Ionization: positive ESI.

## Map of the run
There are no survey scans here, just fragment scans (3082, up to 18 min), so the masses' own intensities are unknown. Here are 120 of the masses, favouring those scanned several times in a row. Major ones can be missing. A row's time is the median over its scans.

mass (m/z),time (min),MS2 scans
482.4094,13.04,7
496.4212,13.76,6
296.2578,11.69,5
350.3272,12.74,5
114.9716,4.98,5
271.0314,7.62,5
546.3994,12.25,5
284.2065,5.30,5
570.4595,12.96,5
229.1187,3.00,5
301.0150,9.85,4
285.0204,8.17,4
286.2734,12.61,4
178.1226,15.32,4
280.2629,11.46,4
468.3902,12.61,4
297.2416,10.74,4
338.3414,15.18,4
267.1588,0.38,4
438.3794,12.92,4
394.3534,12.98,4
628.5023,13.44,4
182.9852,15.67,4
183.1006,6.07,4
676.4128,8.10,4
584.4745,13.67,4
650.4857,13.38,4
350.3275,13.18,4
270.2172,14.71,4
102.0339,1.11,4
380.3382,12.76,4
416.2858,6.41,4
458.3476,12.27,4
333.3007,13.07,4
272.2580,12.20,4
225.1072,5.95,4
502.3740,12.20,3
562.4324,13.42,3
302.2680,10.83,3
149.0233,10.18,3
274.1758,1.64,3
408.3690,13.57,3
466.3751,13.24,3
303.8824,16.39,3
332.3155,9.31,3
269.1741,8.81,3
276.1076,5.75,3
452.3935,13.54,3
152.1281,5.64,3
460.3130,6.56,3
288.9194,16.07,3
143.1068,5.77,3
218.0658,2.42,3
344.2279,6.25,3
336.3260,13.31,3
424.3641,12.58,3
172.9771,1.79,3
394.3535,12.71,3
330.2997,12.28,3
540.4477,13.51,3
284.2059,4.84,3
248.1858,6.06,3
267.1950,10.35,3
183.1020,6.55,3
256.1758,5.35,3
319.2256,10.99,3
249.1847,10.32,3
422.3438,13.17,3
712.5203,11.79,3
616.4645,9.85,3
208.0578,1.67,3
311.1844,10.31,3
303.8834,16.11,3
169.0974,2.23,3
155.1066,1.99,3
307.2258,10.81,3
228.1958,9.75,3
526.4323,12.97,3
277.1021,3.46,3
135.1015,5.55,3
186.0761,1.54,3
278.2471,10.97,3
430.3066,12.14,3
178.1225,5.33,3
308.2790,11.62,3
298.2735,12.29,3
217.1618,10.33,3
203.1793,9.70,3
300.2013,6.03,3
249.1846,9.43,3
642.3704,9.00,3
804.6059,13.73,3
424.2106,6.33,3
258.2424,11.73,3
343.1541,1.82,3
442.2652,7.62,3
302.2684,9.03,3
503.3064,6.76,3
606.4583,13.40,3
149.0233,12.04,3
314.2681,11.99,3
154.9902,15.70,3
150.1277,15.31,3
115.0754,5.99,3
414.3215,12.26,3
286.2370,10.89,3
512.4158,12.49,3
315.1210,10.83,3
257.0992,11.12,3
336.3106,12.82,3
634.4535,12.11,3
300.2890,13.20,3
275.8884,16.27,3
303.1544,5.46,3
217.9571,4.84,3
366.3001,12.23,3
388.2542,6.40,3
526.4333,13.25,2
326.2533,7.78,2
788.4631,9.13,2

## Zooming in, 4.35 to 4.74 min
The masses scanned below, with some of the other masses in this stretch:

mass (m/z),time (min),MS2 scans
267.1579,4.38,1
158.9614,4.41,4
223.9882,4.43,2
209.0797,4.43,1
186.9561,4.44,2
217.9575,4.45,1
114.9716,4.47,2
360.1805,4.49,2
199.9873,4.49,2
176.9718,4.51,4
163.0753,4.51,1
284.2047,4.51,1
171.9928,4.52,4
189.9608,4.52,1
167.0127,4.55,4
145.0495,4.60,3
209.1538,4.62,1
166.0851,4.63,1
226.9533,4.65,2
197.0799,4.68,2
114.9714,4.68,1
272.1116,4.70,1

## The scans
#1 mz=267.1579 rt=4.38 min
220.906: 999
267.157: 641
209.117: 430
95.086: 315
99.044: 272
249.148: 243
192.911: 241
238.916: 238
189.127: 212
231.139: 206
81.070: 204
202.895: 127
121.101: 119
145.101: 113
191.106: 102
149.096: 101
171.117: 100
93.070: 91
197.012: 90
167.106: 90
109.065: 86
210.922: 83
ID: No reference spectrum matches. No confident formula. Mass differences fit H2O to 249.148, C6H10O4 to 121.101. Small ions: 149.096 C10H13O+, 145.101 C11H13+, 121.101 C9H13+, 99.044 C5H7O2+, 95.086 C7H11+, 93.070 C7H9+, 81.070 C6H9+.

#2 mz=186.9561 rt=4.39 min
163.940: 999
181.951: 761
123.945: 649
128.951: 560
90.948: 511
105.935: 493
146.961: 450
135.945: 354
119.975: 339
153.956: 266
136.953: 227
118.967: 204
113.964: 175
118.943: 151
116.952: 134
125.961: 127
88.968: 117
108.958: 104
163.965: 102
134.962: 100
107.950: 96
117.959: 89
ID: Likely inorganic or metal-containing ion.

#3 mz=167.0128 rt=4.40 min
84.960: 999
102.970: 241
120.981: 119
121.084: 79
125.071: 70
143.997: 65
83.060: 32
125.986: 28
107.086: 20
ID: Likely inorganic or metal-containing ion.

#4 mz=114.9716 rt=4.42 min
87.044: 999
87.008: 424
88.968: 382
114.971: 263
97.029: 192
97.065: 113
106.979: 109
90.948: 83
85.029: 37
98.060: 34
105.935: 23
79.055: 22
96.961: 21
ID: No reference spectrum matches. No confident formula.

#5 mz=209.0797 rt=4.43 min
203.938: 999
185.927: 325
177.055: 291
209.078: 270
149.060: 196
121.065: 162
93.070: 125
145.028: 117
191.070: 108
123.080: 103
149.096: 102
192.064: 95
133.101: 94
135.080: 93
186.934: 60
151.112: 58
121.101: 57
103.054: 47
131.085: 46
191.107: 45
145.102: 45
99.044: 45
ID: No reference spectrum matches. No confident formula. Mass differences fit H2O to 191.070, CH4O to 177.055, C3H2O3 to 123.080. Small ions: 149.096 C10H13O+, 133.101 C10H13+, 121.101 C9H13+, 93.070 C7H9+.

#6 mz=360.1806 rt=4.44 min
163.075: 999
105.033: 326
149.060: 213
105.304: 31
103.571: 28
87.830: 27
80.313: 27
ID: Tentatively Di(propylene glycol) dibenzoate, CC(COCC(C)OC(=O)c1ccccc1)OC(=O)c1ccccc1 or a related isomer (C20H22O5, [M+NH4]+). Likely class: Benzene and substituted derivatives.
Candidates for C20H22O5 [M+NH4]+, with the chance of each: Di(propylene glycol) dibenzoate, CC(COCC(C)OC(=O)c1ccccc1)OC(=O)c1ccccc1: 37%; 2-(2-benzoyloxypropoxy)propyl benzoate, CC(COC(=O)c1ccccc1)OCC(C)OC(=O)c1ccccc1: 16%; 2-(1-benzoyloxypropan-2-yloxy)propyl benzoate, CC(COC(=O)c1ccccc1)OC(C)COC(=O)c1ccccc1: 10%; 3-(3-benzoyloxypropoxy)propyl benzoate, O=C(OCCCOCCCOC(=O)c1ccccc1)c1ccccc1: 8%; none of these: 29%
Fragment ions: 105.033 C7H5O+; 149.060 C9H9O2+; 163.075 C10H11O2+

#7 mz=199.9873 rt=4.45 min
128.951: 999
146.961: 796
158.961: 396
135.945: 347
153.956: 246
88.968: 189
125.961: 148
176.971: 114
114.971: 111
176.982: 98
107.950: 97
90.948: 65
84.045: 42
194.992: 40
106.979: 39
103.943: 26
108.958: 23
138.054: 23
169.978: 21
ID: Likely inorganic or metal-containing ion.

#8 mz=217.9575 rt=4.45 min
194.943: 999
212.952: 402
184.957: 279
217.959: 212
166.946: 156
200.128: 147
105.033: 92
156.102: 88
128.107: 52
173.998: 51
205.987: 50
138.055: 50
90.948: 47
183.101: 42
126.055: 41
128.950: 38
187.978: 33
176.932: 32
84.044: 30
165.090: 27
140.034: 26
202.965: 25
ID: Likely inorganic or metal-containing ion.

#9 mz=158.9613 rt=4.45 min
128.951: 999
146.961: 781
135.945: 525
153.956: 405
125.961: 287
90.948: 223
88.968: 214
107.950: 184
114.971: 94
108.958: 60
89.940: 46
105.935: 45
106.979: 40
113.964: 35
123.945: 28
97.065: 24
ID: Likely salt cluster ion.

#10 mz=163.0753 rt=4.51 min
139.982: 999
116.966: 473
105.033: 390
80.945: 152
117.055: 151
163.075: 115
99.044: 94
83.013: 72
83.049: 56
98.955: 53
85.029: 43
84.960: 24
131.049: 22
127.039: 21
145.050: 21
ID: Composition C10H11O2+; not identified further. May be an in-source fragment. Much of the strong signal is not assigned to this ion.

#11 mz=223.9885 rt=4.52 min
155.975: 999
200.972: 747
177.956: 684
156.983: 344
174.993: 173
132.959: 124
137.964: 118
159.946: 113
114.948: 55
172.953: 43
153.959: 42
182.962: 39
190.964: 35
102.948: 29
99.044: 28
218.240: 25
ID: Likely inorganic or metal-containing ion.

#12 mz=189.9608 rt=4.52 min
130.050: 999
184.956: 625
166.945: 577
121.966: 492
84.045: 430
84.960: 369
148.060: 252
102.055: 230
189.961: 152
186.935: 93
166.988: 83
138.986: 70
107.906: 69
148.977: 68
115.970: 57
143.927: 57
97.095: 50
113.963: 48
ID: Likely inorganic or metal-containing ion.

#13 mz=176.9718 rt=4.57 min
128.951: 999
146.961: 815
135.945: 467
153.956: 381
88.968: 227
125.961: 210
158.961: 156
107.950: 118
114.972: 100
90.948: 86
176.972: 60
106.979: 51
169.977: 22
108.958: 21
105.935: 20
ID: Likely inorganic or metal-containing ion.

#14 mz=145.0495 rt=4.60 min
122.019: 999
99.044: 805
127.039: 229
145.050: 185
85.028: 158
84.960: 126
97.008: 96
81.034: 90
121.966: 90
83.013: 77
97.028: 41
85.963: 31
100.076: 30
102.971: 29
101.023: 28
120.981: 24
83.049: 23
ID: Composition C6H9O4+; not identified further.
Fragment ions: 81.034 C5H5O+ (CH2O2 + H2O lost); 83.013 C4H3O2+ (C2H6O2 lost); 85.028 C4H5O2+ (C2H4O2 lost); 97.028 C5H5O2+ (CH4O2 lost); 99.044 C5H7O2+ (CH2O2 lost); 127.039 C6H7O3+ (H2O lost); 145.050 precursor

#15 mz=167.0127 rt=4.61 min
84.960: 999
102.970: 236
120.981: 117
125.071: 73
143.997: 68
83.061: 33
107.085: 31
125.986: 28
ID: Likely inorganic or metal-containing ion.

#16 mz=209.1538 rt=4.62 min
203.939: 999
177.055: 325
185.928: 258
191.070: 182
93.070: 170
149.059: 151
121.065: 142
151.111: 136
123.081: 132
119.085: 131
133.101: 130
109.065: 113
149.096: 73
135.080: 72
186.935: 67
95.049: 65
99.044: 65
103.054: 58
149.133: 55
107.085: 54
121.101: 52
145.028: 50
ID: Composition C13H21O2+; not identified further. Much of the strong signal is not assigned to this ion.

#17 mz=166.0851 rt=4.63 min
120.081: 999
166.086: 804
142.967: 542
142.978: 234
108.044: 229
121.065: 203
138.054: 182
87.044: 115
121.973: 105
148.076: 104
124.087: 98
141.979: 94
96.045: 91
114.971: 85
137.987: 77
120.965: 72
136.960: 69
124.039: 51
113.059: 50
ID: Tentative composition C9H12NO2+. The call may need more than this one scan.
Fragment ions: 87.044 C4H7O2+ (C5H5N lost); 96.045 C5H6NO+ (C4H6O lost); 108.044 C6H6NO+ (C3H6O lost); 113.059 C6H9O2+ (C3H3N lost); 120.081 C8H10N+ (CH2O2 lost); 121.065 C8H9O+ (CH3NO lost); 124.039 C6H6NO2+ (C3H6 lost); 138.054 C7H8NO2+ (C2H4 lost); 148.076 C9H10NO+ (H2O lost); 166.086 precursor

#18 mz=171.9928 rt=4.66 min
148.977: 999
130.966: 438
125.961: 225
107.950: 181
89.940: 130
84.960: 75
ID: Likely inorganic or metal-containing ion.

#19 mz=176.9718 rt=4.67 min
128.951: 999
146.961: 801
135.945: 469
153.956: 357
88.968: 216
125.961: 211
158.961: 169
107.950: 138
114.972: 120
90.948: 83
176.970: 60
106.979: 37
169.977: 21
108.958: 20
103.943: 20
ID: Likely inorganic or metal-containing ion.

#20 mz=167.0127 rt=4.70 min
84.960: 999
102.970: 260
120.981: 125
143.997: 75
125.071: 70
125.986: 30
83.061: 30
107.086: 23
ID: Likely inorganic or metal-containing ion.

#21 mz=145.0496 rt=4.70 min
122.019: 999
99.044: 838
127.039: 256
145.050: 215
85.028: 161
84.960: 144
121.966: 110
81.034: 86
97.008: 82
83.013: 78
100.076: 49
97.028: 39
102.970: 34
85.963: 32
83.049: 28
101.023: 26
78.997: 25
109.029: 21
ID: Composition C6H9O4+; not identified further.
Fragment ions: 81.034 C5H5O+ (CH2O2 + H2O lost); 83.013 C4H3O2+ (C2H6O2 lost); 85.028 C4H5O2+ (C2H4O2 lost); 99.044 C5H7O2+ (CH2O2 lost); 127.039 C6H7O3+ (H2O lost); 145.050 precursor

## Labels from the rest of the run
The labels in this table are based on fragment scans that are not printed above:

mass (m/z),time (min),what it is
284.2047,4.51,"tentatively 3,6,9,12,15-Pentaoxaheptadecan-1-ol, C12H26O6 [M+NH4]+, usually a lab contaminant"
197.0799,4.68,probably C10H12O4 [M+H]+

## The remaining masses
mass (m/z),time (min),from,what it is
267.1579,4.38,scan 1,unlabelled
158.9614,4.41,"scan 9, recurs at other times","probably a salt cluster ion (perhaps background, or a peak's tail)"
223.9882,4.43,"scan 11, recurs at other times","probably an inorganic or metal-containing ion (perhaps background, or a peak's tail)"
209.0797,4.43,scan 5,unlabelled
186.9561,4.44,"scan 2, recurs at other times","probably an inorganic or metal-containing ion (perhaps background, or a peak's tail)"
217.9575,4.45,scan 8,probably an inorganic or metal-containing ion
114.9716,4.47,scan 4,unlabelled
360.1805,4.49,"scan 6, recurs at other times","tentatively Di(propylene glycol) dibenzoate or an isomer, C20H22O5 [M+NH4]+, usually a lab contaminant (perhaps background, or a peak's tail)"
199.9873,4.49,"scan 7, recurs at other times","probably an inorganic or metal-containing ion (perhaps background, or a peak's tail)"
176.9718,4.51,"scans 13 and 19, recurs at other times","probably an inorganic or metal-containing ion (perhaps background, or a peak's tail)"
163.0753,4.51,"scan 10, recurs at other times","probably C10H11O2+ (the spectrum may be mixed) (perhaps background, or a peak's tail)"
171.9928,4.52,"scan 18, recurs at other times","probably an inorganic or metal-containing ion (perhaps background, or a peak's tail)"
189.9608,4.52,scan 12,probably an inorganic or metal-containing ion
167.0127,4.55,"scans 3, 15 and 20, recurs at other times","probably an inorganic or metal-containing ion (perhaps background, or a peak's tail)"
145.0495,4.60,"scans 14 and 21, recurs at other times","C6H9O4+ (perhaps background, or a peak's tail)"
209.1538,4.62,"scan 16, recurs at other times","probably C13H21O2+ (the spectrum may be mixed) (perhaps background, or a peak's tail)"
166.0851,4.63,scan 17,tentatively C9H12NO2+
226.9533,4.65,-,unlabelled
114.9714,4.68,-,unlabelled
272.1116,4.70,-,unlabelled